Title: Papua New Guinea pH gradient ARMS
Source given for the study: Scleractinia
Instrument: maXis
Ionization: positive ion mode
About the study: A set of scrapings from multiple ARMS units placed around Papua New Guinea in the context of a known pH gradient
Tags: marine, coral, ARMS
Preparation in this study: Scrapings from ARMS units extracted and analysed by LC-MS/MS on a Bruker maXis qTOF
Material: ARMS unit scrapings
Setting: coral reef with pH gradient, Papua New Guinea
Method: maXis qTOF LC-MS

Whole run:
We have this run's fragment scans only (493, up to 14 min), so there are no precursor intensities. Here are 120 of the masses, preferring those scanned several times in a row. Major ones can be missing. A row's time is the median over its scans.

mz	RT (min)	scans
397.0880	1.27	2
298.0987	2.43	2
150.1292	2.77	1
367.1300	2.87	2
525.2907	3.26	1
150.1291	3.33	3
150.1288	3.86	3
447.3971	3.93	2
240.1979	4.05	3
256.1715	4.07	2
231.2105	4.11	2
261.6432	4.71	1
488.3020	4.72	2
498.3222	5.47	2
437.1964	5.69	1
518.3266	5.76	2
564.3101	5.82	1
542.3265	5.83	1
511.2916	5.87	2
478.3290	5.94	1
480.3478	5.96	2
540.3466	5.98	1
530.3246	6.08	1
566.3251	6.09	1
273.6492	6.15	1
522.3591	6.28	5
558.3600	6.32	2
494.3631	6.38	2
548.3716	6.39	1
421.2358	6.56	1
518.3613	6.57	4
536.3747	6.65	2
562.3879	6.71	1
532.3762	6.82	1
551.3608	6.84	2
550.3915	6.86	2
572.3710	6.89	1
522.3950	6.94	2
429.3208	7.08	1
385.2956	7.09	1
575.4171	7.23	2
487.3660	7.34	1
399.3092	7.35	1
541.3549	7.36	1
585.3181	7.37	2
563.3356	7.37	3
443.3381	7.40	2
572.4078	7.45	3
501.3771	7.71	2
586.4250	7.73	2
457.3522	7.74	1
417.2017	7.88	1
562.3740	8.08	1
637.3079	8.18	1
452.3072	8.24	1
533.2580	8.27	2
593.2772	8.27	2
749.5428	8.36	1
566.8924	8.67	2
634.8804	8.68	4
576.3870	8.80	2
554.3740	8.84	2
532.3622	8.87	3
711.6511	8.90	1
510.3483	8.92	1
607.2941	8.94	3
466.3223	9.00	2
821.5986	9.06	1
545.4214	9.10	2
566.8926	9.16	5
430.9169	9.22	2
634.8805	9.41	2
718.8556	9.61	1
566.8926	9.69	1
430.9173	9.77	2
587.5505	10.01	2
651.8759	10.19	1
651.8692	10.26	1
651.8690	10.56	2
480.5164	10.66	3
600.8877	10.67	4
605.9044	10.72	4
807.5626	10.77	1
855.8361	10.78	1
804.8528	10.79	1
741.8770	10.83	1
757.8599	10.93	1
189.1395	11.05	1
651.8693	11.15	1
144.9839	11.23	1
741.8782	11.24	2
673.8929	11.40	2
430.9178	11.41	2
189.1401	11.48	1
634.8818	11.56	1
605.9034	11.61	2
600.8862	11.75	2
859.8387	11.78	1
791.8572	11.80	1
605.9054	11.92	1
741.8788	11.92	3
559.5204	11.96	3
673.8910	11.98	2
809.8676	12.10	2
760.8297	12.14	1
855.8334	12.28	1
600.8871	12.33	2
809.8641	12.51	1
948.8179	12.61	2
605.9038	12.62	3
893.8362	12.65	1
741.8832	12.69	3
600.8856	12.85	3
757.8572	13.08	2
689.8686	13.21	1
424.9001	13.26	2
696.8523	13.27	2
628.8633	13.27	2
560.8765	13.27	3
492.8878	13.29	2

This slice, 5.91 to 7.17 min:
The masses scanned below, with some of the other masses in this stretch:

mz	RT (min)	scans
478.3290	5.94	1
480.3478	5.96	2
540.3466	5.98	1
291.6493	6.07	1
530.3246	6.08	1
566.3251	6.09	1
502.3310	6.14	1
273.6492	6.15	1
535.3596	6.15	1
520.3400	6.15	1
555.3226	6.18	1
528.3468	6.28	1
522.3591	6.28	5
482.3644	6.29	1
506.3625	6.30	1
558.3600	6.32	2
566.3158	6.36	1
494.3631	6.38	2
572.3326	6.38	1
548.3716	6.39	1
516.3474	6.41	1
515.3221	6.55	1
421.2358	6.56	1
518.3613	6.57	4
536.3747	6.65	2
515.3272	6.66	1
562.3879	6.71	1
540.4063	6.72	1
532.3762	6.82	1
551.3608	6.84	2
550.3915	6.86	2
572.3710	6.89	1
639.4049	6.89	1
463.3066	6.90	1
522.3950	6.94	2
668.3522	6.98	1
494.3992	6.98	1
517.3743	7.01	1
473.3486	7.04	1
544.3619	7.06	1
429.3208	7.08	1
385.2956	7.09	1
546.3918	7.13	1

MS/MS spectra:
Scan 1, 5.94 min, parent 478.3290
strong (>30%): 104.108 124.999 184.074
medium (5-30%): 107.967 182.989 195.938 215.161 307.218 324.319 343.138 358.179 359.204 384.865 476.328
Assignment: Tentative composition C24H49NO6P+. Class: Glycerophospholipids.
Annotated peaks:
104.108: C5H14NO+
124.999: C2H6O4P+
215.161: C12H23O3+

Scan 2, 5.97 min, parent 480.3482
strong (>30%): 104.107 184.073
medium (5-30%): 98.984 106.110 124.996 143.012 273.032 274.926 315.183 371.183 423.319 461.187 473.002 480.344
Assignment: Ion C24H51NO6P+, likely [M+H]+ of C24H50NO6P; structure open. Class: Glycerophospholipids.
Annotated peaks:
98.984: H4O4P+
104.107: C5H14NO+
184.073: C5H15NO4P+
423.319: C22H48O5P+ (C2H3NO lost)
480.344: precursor

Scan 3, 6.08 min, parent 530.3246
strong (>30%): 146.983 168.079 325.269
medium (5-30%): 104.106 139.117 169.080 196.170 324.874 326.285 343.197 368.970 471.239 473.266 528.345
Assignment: Likely the lipid LPC 17:1 (C25H50NO7P, [M+Na]+). A better scan would help confirm this.
Annotated peaks:
104.106: C5H14NO+
196.170: C12H22NO+
325.269: C18H38NaO3+
326.285: C23H36N+
343.197: C16H33NaO4P+
473.266: C22H43NaO7P+ (C3H7N lost)

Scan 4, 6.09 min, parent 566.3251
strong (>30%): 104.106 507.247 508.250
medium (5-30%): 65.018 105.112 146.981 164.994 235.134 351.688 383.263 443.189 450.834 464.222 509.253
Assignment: Tentative composition C28H50NNaO7P+. A better scan would help confirm this.
Annotated peaks:
104.106: C5H14NO+
146.981: C2H5NaO4P+
235.134: C14H19O3+
507.247: C25H41NaO7P+ (C3H9N lost)

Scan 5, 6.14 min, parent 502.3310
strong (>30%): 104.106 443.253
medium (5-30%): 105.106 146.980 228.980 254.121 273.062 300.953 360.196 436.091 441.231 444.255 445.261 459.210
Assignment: Tentatively the lipid LPC O-16:1 (C24H50NO6P, [M+Na]+).
Annotated peaks:
104.106: C5H14NO+
146.980: C2H5NaO4P+
443.253: C21H41NaO6P+ (C3H9N lost)

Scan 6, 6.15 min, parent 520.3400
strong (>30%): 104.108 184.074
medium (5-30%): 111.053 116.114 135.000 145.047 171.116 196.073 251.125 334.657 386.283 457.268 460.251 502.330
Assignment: Likely the lipid LPC 18:2 (C26H50NO7P, [M+H]+).
Annotated peaks:
104.108: C5H14NO+
145.047: C6H9O4+
171.116: C13H15+
251.125: C14H19O4+
386.283: C21H41NO3P+
457.268: C24H42O6P+
502.330: C26H49NO6P+ (H2O lost)

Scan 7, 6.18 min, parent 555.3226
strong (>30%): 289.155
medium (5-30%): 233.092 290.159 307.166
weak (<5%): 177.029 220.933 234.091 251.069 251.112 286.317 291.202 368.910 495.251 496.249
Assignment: Ion formula C24H54NaO8P2+; adduct and structure open. Class: Organic phosphoric acids and derivatives.

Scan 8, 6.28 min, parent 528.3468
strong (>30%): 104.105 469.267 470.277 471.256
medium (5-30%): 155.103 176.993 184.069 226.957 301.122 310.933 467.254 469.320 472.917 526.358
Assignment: Ion formula C26H52NNaO6P+; adduct and structure open. A better scan would help confirm this.

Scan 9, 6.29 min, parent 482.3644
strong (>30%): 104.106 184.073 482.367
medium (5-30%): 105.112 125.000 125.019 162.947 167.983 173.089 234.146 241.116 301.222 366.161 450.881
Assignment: Tentative composition C24H53NO6P+. A better scan would help confirm this.

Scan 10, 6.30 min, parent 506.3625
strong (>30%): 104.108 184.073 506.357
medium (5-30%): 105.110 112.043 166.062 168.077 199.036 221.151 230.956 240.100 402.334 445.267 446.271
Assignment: Ion formula C26H53NO6P+; adduct and structure open. Class: Glycerophospholipids.
Annotated peaks:
104.108: C5H14NO+
166.062: C5H13NO3P+
168.077: C5H15NO3P+
184.073: C5H15NO4P+
199.036: C5H12O6P+
221.151: C14H21O2+
402.334: C26H44NO2+
506.357: precursor

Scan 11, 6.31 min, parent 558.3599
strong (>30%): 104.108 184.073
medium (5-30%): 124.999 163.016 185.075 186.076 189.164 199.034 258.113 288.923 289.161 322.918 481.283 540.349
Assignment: Likely the lipid LPC 21:4 (C29H52NO7P, [M+H]+).
Annotated peaks:
104.108: C5H14NO+
124.999: C2H6O4P+
189.164: C14H21+
199.034: C5H12O6P+
258.113: C15H16NO3+
540.349: C29H51NO6P+ (H2O lost)

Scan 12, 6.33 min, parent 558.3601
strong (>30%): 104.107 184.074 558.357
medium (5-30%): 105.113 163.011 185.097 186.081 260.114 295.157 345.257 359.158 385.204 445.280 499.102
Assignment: Likely the lipid LPC 21:4 (C29H52NO7P, [M+H]+). A better scan would help confirm this.
Annotated peaks:
104.107: C5H14NO+
185.097: C13H13O+
359.158: C17H28O6P+
558.357: precursor

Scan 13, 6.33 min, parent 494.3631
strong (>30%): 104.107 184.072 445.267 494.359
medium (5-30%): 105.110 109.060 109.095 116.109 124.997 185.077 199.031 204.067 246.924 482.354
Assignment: Likely the lipid LPC O-17:1 (C25H52NO6P, [M+H]+).

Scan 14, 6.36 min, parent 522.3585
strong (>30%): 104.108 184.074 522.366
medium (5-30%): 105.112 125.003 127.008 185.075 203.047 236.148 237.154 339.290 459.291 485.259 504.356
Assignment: Tentative composition C26H53NO7P+. Class: Glycerophospholipids.
Annotated peaks:
104.108: C5H14NO+
339.290: C21H39O3+

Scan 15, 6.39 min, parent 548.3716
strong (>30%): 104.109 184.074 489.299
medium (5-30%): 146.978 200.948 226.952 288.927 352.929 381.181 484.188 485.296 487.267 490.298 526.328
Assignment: Tentatively the lipid LPC 20:2 (C28H54NO7P, [M+H]+).

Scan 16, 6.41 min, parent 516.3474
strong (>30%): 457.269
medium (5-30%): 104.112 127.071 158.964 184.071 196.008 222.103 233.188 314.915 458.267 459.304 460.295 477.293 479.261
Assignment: Comes out with scan 13, and together they fit one molecule, C25H52NO6P, as [M+H]+ there and [M+Na]+ here. So this ion is probably C25H52NNaO6P+.

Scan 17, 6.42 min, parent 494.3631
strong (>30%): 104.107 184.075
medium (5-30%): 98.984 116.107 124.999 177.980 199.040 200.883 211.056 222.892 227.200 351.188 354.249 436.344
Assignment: Tentatively the lipid LPC O-17:1 (C25H52NO6P, [M+H]+).
Annotated peaks:
98.984: H4O4P+
104.107: C5H14NO+
116.107: C6H14NO+
124.999: C2H6O4P+
227.200: C14H27O2+

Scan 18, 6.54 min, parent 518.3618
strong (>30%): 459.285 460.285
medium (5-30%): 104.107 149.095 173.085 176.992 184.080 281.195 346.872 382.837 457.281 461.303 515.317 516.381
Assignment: Ion C25H54NNaO6P+, likely [M+Na]+ of C25H54NO6P; structure open. Class: Glycerophospholipids. A better scan would help confirm this.
Annotated peaks:
104.107: C5H14NO+
176.992: C3H7NaO5P+
459.285: C22H45NaO6P+ (C3H9N lost)
461.303: C22H47NaO6P+ (C3H7N lost)

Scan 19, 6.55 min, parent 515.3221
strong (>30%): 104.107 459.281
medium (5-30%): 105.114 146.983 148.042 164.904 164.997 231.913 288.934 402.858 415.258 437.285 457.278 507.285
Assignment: Tentative composition C25H48NaO9+. Another ion of the same compound would help confirm this. Much of the strong signal is not assigned to this ion.

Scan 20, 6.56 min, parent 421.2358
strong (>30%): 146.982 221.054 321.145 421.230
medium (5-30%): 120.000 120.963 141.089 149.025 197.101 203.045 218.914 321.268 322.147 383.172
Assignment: Tentatively Tri(butoxyethyl)phosphate, CCCCOCCOP(=O)(OCCOCCCC)OCCOCCCC (C18H39O7P, [M+Na]+). Class: Organic phosphoric acids and derivatives.
Possible structures for C18H39O7P [M+Na]+ (probability):
69% Tri(butoxyethyl)phosphate, CCCCOCCOP(=O)(OCCOCCCC)OCCOCCCC
31% not listed
Annotated peaks:
146.982: C2H5NaO4P+
321.145: C12H27NaO6P+
421.230: precursor

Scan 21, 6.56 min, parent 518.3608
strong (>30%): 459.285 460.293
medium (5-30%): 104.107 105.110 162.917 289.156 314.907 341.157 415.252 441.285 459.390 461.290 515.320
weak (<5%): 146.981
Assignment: Tentative composition C25H54NNaO6P+. Class: Glycerophospholipids.
Annotated peaks:
104.107: C5H14NO+
146.981: C2H5NaO4P+
289.156: C12H27NaO4P+
459.285: C22H45NaO6P+ (C3H9N lost)

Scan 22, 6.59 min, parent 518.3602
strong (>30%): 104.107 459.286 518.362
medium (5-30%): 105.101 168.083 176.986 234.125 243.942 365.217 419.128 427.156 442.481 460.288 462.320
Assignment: Tentative composition C25H54NNaO6P+. Class: Glycerophospholipids.
Annotated peaks:
104.107: C5H14NO+
459.286: C22H45NaO6P+ (C3H9N lost)
518.362: precursor

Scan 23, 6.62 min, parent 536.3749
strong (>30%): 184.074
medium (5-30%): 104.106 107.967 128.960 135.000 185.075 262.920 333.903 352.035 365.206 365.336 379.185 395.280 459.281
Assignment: Tentatively the lipid LPC 19:1 (C27H54NO7P, [M+H]+).
Annotated peaks:
104.106: C5H14NO+
365.206: C17H34O6P+
379.185: C17H32O7P+
459.281: C24H44O6P+

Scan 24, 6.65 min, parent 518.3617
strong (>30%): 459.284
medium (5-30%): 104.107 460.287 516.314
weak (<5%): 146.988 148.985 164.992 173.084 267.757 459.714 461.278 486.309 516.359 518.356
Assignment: Comes out with scan 23, and the two masses fit one molecule, C27H54NO7P, as [M+H]+ there and [M+H-H2O]+ here. Without that clue: Tentative composition C25H54NNaO6P+. Class: Glycerophospholipids.
Annotated peaks:
104.107: C5H14NO+
459.284: C22H45NaO6P+ (C3H9N lost)
518.356: precursor

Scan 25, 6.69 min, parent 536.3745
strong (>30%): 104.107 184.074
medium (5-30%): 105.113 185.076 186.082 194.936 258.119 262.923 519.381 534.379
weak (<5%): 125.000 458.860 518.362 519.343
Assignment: Likely the lipid LPC 19:1 (C27H54NO7P, [M+H]+).
Annotated peaks:
104.107: C5H14NO+
125.000: C2H6O4P+
518.362: C27H53NO6P+ (H2O lost)
519.343: C27H52O7P+ (NH3 lost)

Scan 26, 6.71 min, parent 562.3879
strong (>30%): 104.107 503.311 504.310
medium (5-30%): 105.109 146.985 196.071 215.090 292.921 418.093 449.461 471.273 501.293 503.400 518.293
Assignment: Ion formula C27H58NNaO7P+; adduct and structure open. Another ion of the same compound would help confirm this.

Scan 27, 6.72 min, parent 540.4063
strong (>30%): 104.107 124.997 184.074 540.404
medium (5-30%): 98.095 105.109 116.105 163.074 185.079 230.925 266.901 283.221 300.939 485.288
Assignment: Ion formula C27H59NO7P+; adduct and structure open. A better scan would help confirm this. Much of the strong signal is not assigned to this ion.

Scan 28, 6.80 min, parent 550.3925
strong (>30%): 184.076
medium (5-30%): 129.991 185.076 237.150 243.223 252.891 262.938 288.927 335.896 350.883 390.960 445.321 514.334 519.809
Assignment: Tentatively the lipid LPC 20:1 (C28H56NO7P, [M+H]+). A better scan would help confirm this.
Annotated peaks:
184.076: C12H10NO+
237.150: C14H21O3+

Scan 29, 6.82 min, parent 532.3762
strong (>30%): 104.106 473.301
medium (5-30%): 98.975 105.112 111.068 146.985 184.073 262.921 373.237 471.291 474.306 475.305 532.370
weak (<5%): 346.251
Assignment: Likely the lipid LPC O-18:0 (C26H56NO6P, [M+Na]+).
Annotated peaks:
104.106: C5H14NO+
146.985: C4H4O4P+
473.301: C23H47NaO6P+ (C3H9N lost)
532.370: precursor

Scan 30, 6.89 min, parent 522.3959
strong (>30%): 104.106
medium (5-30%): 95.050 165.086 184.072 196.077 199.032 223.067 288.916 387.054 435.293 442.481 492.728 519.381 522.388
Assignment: Tentative composition C27H57NO6P+. A better scan would help confirm this.
Annotated peaks:
95.050: C6H7O+
104.106: C5H14NO+
184.072: C5H15NO4P+
522.388: precursor

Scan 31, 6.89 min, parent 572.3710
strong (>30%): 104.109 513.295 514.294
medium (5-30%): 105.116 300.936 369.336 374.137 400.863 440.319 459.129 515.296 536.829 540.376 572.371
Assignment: Elutes with scan 28, and the two masses fit one molecule, C28H56NO7P, as [M+H]+ there and [M+Na]+ here. The ion is then C28H56NNaO7P+.
Annotated peaks:
369.336: C23H45O3+
374.137: C14H26NNaO7P+
513.295: C25H47NaO7P+ (C3H9N lost)
514.294: C24H46NNaO7P+ (C4H10 lost)
572.371: precursor

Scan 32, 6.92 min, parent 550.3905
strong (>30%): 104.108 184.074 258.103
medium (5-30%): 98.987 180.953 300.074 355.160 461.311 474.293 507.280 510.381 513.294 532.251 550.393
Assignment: Ion formula C28H57NO7P+; adduct and structure open. A better scan would help confirm this.

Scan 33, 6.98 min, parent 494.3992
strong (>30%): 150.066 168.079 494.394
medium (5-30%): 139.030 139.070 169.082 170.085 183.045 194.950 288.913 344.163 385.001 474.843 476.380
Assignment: Tentative composition C26H57NO5P+. A better scan would help confirm this.
Annotated peaks:
476.380: C26H55NO4P+ (H2O lost)
494.394: precursor

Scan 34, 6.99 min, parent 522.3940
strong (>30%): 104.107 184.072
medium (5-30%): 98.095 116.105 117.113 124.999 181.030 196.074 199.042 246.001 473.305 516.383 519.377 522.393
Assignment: Likely the lipid LPC O-19:1 (C27H56NO6P, [M+H]+).
Annotated peaks:
98.095: C6H12N+
104.107: C5H14NO+
116.105: C6H14NO+
124.999: C2H6O4P+
184.072: C5H15NO4P+
522.393: precursor

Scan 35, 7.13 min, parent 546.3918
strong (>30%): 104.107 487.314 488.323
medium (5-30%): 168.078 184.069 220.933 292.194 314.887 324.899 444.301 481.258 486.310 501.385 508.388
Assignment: Ion C27H58NNaO6P+, likely [M+Na]+ of C27H58NO6P; structure open. Class: Glycerophospholipids.
Possible structures for C27H58NO6P [M+Na]+ (probability):
47% Edelfosine, CCCCCCCCCCCCCCCCCCOCC(COP(=O)([O-])OCC[N+](C)(C)C)OC
53% not listed
Annotated peaks:
104.107: C5H14NO+
487.314: C24H49NaO6P+ (C3H9N lost)

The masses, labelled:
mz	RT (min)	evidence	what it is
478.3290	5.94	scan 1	tentatively C24H49NO6P+
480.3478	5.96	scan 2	probably C24H50NO6P [M+H]+
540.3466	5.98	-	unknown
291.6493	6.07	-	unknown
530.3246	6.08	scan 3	likely LPC 17:1, C25H50NO7P [M+Na]+
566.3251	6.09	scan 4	tentatively C28H50NNaO7P+
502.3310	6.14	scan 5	tentatively LPC O-16:1, C24H50NO6P [M+Na]+
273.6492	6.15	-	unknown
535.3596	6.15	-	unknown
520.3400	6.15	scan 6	likely LPC 18:2, C26H50NO7P [M+H]+
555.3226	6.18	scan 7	C24H54NaO8P2+
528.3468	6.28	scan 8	probably C26H52NNaO6P+
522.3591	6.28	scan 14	tentatively C26H53NO7P+
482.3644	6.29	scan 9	tentatively C24H53NO6P+
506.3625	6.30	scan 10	C26H53NO6P+
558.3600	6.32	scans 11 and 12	likely LPC 21:4, C29H52NO7P [M+H]+
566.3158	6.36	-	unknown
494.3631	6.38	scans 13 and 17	likely LPC O-17:1, C25H52NO6P [M+H]+
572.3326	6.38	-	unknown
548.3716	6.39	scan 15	tentatively LPC 20:2, C28H54NO7P [M+H]+
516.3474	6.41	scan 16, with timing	probably [M+Na]+ of the molecule that gives 494.3631 (likely LPC O-17:1)
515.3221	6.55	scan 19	tentatively C25H48NaO9+ (the spectrum may be mixed)
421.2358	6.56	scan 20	tentatively Tri(butoxyethyl)phosphate, C18H39O7P [M+Na]+, usually a lab contaminant
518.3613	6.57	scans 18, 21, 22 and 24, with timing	probably C25H54NO6P [M+Na]+, though it may just be [M+H-H2O]+ of the molecule that gives 536.3747 (likely LPC 19:1)
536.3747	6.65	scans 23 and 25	likely LPC 19:1, C27H54NO7P [M+H]+
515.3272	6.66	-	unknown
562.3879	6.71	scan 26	probably C27H58NNaO7P+
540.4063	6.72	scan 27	probably C27H59NO7P+ (the spectrum may be mixed)
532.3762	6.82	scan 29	likely LPC O-18:0, C26H56NO6P [M+Na]+
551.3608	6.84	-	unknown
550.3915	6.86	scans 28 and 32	tentatively LPC 20:1, C28H56NO7P [M+H]+
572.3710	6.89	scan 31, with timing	probably [M+Na]+ of the molecule that gives 550.3915 (tentatively LPC 20:1)
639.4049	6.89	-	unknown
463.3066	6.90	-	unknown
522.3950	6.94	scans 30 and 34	likely LPC O-19:1, C27H56NO6P [M+H]+
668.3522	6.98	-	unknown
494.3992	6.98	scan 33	tentatively C26H57NO5P+
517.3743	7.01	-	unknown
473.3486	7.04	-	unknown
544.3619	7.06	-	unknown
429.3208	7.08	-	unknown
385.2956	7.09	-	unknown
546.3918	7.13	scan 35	probably C27H58NO6P [M+Na]+

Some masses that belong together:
- At 6.38 min, 2 masses probably come from one molecule, likely LPC O-17:1 (C25H52NO6P): 494.3631 [M+H]+ and 516.3474 [M+Na]+.
- At 6.86 min, 2 masses probably come from one molecule, tentatively LPC 20:1 (C28H56NO7P): 550.3915 [M+H]+ and 572.3710 [M+Na]+.